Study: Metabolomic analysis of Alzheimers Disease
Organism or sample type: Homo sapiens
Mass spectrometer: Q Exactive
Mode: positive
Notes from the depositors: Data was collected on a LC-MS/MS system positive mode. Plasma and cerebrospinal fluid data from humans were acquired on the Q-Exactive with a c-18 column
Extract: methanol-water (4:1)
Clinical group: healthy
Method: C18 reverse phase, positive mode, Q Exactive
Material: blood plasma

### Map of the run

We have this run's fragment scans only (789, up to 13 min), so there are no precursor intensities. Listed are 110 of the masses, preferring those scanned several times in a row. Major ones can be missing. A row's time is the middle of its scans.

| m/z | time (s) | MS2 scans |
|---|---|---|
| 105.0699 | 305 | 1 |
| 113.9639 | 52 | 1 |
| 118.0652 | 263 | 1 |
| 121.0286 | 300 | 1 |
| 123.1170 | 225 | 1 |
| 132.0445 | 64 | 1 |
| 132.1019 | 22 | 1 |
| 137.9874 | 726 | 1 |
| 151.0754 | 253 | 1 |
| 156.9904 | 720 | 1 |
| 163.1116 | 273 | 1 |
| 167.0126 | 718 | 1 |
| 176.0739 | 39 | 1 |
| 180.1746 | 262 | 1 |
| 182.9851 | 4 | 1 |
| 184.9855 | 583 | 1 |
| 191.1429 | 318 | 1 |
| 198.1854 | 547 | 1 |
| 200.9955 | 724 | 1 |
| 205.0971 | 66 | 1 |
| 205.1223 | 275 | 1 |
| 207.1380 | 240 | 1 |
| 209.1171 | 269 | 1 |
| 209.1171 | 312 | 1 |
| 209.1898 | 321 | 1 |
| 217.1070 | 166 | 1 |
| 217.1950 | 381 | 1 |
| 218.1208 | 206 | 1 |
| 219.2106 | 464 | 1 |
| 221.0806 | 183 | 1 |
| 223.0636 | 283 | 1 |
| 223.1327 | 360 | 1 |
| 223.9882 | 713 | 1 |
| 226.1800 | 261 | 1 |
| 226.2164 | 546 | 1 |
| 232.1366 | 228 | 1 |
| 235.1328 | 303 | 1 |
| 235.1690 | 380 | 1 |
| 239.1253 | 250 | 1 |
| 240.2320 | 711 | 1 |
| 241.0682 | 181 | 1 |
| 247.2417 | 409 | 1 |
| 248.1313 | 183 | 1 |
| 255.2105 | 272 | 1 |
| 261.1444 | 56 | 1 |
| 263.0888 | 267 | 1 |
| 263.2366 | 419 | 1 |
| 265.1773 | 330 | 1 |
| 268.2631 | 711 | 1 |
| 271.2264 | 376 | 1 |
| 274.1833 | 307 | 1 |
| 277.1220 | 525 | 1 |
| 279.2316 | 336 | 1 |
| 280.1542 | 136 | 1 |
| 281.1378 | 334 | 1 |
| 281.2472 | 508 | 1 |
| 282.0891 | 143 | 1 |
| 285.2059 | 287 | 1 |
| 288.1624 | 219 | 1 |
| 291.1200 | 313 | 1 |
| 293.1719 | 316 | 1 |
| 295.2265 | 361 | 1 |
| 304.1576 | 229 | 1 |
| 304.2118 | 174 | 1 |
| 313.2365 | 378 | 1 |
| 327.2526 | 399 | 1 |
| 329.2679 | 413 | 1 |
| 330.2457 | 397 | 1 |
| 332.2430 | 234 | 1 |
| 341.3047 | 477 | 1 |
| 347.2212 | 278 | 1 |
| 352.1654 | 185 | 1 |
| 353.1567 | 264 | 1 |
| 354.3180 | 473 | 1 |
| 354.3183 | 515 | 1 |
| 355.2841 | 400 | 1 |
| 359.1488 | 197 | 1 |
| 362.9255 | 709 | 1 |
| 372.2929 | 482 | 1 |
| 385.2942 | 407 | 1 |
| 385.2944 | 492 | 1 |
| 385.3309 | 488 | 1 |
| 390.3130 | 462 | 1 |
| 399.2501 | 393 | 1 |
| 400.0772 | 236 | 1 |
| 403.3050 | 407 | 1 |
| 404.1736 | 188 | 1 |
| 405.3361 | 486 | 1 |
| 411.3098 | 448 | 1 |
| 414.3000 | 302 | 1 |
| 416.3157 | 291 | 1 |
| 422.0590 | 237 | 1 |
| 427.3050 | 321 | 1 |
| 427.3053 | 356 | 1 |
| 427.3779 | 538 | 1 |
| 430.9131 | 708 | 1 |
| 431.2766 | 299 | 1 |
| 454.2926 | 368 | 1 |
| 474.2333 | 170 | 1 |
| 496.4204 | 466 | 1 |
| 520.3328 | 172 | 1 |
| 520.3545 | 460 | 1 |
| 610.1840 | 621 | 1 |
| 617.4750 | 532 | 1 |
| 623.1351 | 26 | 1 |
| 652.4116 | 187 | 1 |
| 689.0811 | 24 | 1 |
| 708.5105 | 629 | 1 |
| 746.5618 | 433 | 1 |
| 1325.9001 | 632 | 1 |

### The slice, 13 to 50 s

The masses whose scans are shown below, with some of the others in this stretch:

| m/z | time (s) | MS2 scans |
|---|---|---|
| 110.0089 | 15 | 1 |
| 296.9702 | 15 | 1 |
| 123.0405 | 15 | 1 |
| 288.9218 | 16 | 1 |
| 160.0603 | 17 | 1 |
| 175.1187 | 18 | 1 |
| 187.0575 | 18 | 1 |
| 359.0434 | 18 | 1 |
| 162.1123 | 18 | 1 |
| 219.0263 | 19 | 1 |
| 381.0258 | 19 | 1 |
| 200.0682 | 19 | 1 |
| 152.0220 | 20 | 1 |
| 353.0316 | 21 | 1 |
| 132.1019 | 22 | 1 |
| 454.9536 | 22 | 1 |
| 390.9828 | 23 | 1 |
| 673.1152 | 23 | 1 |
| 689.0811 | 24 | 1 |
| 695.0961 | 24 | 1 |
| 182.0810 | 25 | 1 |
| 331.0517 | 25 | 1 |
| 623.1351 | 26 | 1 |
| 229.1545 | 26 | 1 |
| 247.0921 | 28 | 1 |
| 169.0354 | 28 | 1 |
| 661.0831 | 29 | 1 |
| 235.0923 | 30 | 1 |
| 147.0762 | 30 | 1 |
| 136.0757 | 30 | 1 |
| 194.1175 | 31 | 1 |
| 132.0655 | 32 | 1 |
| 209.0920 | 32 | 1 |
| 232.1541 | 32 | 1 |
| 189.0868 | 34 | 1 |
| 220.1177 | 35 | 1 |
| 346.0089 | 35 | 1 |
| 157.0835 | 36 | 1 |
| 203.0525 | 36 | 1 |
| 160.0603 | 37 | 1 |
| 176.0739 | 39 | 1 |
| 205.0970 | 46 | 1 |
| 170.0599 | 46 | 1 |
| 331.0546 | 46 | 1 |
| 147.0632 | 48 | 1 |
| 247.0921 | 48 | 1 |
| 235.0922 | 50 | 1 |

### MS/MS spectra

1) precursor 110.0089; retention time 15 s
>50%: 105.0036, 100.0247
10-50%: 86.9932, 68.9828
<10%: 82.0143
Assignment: Probably not a sample metabolite as such: magnesium adduct ion, MgC3H4NO2+.

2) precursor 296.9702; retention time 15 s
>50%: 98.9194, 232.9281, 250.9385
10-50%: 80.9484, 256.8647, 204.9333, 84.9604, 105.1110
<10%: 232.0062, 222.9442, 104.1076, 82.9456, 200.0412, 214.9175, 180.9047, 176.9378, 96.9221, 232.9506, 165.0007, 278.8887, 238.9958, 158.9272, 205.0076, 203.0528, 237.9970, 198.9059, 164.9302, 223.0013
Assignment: Likely inorganic or metal-containing ion.

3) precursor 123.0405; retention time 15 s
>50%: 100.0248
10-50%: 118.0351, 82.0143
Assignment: Probably not a sample metabolite as such: magnesium adduct ion, MgC4H7N2O+.

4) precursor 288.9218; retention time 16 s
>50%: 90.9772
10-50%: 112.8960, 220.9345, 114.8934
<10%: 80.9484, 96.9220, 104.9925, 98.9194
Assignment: Likely inorganic or metal-containing ion.

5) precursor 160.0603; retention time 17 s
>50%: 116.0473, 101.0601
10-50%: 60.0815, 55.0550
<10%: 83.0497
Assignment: Ion formula probably C6H10NO4+.
Peaks: 55.0550 C4H7+ | 60.0815 C3H10N+ (C3O4 lost) | 83.0497 C5H7O+ (CH3NO3 lost) | 101.0601 C5H9O2+ (CHNO2 lost)

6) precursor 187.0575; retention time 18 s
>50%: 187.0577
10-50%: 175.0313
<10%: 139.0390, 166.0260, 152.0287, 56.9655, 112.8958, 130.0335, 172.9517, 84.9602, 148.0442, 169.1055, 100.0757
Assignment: No confident match or formula.

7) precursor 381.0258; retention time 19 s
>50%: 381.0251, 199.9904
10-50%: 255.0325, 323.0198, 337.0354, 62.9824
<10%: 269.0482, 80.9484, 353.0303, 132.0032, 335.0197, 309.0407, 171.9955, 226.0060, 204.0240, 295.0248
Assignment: Ion formula probably C14H10ClF4N2O4+.

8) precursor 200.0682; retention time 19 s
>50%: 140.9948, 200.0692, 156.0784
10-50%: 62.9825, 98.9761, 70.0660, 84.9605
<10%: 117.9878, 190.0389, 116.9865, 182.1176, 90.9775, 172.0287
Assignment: C7H15KNO3+; most likely C7H15NO3 as [M+K]+. No structure assigned. This ion alone may not settle the call.
Peaks: 70.0660 C4H8N+ | 140.9948 C4H6KO3+ (C3H9N lost) | 156.0784 C6H15KNO+ (CO2 lost) | 200.0692 C7H15KNO3+ (precursor)

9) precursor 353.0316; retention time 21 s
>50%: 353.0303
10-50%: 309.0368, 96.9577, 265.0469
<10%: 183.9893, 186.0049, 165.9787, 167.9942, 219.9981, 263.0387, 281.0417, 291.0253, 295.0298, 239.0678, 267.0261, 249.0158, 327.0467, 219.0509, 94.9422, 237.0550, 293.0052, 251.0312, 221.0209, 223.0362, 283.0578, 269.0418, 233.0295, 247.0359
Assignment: Likely metal adduct ion.

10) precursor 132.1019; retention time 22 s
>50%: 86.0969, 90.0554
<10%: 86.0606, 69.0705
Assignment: [M+H]+ of C6H13NO2; a weak lead is Leucine, CC(C)CC(N)C(=O)O or something close to it. Likely class: Carboxylic acids and derivatives.
Peaks: 69.0705 C5H9+ (CH5NO2 lost) | 86.0606 C4H8NO+ (C2H6O lost) | 86.0969 C5H12N+ (CH2O2 lost) | 90.0554 C3H8NO2+ (C3H6 lost)

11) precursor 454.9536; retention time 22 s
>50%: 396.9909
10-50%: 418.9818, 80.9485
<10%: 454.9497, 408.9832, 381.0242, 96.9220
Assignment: Likely inorganic or metal-containing ion.

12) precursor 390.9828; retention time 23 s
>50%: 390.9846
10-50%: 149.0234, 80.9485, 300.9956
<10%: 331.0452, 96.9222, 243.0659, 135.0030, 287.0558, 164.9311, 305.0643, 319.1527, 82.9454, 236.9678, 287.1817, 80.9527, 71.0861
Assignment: Low-mass fragments fit 149.0234 C8H5O3+, 71.0861 C5H11+. Often a marker: 149.0234 (phthalate); isomers are possible.

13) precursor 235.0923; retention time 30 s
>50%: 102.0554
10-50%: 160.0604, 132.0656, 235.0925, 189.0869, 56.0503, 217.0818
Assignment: [M+H]+ of C8H14N2O6, probably Ethylenediaminetriacetic acid, O=C(O)CNCCN(CC(=O)O)CC(=O)O. Likely class: Carboxylic acids and derivatives.
Peaks: 56.0503 C3H6N+ | 102.0554 C4H8NO2+ | 132.0656 C5H10NO3+ | 160.0604 C6H10NO4+ (C2H5NO2 lost) | 189.0869 C7H13N2O4+ (CH2O2 lost) | 217.0818 C8H13N2O5+ (H2O lost) | 235.0925 C8H15N2O6+ (precursor)
Ranked candidates for C8H14N2O6 [M+H]+: Ethylenediaminetriacetic acid, O=C(O)CNCCN(CC(=O)O)CC(=O)O: 0.71 | not listed: 0.29

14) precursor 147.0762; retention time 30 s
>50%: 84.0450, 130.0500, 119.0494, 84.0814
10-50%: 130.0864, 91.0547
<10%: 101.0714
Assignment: [M+H]+ of C5H10N2O3, probably Glutamine, NC(=O)CCC(N)C(=O)O. Likely class: Carboxylic acids and derivatives.
Peaks: 84.0450 C4H6NO+ (CH5NO2 lost) | 101.0714 C4H9N2O+ (CH2O2 lost) | 130.0500 C5H8NO3+ (NH3 lost)
Ranked candidates for C5H10N2O3 [M+H]+: Glutamine, NC(=O)CCC(N)C(=O)O: 0.81 | not listed: 0.19

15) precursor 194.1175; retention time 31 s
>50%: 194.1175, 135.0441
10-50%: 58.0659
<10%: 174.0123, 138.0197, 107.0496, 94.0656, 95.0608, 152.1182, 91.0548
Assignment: C11H16NO2+; most likely C11H16NO2 as [M]+. No structure assigned.
Peaks: 58.0659 C3H8N+ | 91.0548 C7H7+ | 94.0656 C6H8N+ | 107.0496 C7H7O+ (C4H9NO lost) | 135.0441 C8H7O2+ (C3H9N lost) | 194.1175 C11H16NO2+ (precursor)
Ranked candidates for C11H16NO2 [M]+: (4-carboxyphenyl)methyl-trimethylazanium, C[N+](C)(C)Cc1ccc(C(=O)O)cc1: 0.48 | (3-carboxyphenyl)methyl-trimethylazanium, C[N+](C)(C)Cc1cccc(C(=O)O)c1: 0.03 | not listed: 0.49

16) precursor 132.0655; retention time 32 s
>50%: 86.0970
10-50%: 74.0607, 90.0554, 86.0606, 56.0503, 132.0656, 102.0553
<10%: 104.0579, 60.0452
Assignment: The ion is C5H10NO3+. Likely class: Carboxylic acids and derivatives. Possibly formed in the source.
Peaks: 56.0503 C3H6N+ (C2H4O3 lost) | 60.0452 C2H6NO+ (C3H4O2 lost) | 74.0607 C3H8NO+ (C2H2O2 lost) | 86.0606 C4H8NO+ (CH2O2 lost) | 90.0554 C3H8NO2+ (C2H2O lost) | 102.0553 C4H8NO2+ (CH2O lost) | 132.0656 C5H10NO3+ (precursor)

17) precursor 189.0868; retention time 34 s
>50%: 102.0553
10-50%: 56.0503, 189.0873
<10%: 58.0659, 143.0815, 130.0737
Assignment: [M+H]+ of C7H12N2O4; best candidate, uncertain: 2-[3-(carboxymethyl)imidazolidin-1-yl]acetic acid, O=C(O)CN1CCN(CC(=O)O)C1. Likely class: Carboxylic acids and derivatives.
Peaks: 56.0503 C3H6N+ | 58.0659 C3H8N+ | 102.0553 C4H8NO2+ (C3H5NO2 lost) | 143.0815 C6H11N2O2+ (CH2O2 lost) | 189.0873 C7H13N2O4+ (precursor)
Ranked candidates for C7H12N2O4 [M+H]+: 2-[3-(carboxymethyl)imidazolidin-1-yl]acetic acid, O=C(O)CN1CCN(CC(=O)O)C1: 0.63 | not listed: 0.37

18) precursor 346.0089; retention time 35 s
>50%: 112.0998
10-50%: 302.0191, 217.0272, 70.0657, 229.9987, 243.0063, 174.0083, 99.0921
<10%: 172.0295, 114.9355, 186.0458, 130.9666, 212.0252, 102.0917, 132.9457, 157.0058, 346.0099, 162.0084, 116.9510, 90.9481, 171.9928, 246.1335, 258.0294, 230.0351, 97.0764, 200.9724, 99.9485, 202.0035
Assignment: Probably not a sample metabolite as such: iron adduct ion, FeC10H14N2O8+. A better scan would help confirm this.

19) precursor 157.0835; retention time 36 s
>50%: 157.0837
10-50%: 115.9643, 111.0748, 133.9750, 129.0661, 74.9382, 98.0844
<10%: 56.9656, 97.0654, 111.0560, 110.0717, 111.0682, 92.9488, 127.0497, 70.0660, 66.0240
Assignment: Low-mass fragments fit 129.0661 C5H9N2O2+, 111.0560 C5H7N2O+, 110.0717 C5H8N3+. Often a marker: 110.0717 (histidine immonium); isomers are possible.

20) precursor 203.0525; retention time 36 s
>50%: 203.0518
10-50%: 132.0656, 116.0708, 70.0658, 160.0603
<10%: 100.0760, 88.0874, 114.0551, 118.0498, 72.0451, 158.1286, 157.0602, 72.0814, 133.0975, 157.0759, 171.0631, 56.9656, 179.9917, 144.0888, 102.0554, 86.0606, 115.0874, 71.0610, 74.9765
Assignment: No confident match or formula.

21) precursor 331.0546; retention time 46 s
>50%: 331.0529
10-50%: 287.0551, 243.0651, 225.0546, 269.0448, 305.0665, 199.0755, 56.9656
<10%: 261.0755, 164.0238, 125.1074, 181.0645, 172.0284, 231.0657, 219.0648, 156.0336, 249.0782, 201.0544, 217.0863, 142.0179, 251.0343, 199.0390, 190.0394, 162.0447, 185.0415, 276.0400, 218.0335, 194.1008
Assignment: Low-mass fragments fit 125.1074 C7H13N2+. Tentative formulas, best first: C9H12N6O6P+, score 0.25.

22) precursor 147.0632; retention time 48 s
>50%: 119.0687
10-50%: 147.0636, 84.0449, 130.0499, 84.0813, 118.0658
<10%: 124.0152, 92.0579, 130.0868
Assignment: Precursor loses CO to 119.0687.

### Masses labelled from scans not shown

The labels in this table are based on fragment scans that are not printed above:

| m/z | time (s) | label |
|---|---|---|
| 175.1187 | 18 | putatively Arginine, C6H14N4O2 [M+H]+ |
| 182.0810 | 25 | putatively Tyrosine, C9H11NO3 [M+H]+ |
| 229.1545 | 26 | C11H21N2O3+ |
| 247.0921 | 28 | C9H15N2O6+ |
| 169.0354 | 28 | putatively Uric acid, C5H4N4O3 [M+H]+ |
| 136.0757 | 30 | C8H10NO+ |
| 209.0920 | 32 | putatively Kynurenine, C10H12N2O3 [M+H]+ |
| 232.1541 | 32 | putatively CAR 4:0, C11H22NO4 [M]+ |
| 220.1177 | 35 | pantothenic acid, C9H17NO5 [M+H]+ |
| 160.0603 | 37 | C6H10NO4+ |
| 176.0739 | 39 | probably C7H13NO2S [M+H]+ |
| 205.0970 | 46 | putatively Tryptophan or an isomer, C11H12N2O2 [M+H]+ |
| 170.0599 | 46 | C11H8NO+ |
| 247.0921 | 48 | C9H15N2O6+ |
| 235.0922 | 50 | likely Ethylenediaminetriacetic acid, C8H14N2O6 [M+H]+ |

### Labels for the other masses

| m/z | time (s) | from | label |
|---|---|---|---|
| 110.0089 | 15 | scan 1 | probably a magnesium adduct ion |
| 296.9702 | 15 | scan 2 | probably an inorganic or metal-containing ion |
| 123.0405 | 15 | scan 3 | probably a magnesium adduct ion |
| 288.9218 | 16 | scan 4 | probably an inorganic or metal-containing ion |
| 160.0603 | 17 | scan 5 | tentatively C6H10NO4+ |
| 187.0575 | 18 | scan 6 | unknown |
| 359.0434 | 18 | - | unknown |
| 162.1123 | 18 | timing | probably [M+H]+ of the molecule that gives 200.0682 (C7H15NO3) |
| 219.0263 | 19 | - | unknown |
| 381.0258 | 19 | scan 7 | tentatively C14H10ClF4N2O4+ |
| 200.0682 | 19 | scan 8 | probably C7H15NO3 [M+K]+ |
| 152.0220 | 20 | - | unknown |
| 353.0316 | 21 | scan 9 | probably a metal adduct ion |
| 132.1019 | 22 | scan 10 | tentatively Leucine or an isomer, C6H13NO2 [M+H]+ |
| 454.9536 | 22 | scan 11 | probably an inorganic or metal-containing ion |
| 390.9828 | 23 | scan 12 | unknown |
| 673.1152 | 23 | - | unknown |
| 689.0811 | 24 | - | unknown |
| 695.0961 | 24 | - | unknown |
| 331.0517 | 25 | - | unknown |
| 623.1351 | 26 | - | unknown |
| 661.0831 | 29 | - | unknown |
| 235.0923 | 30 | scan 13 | likely Ethylenediaminetriacetic acid, C8H14N2O6 [M+H]+ |
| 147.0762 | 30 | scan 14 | likely Glutamine, C5H10N2O3 [M+H]+ |
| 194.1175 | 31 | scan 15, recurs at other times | probably C11H16NO2 [M]+ (perhaps background, or a peak's tail) |
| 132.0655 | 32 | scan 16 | C5H10NO3+ |
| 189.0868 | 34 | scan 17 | tentatively 2-[3-(carboxymethyl)imidazolidin-1-yl]acetic acid, C7H12N2O4 [M+H]+ |
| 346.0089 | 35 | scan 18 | probably an iron adduct ion |
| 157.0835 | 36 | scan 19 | unknown |
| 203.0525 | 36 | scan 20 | unknown |
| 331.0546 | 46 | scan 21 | unknown |
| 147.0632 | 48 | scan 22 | unknown |

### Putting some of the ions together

- At 19 s, 2 masses probably come from one molecule, C7H15NO3: 200.0682 [M+K]+ and 162.1123 [M+H]+.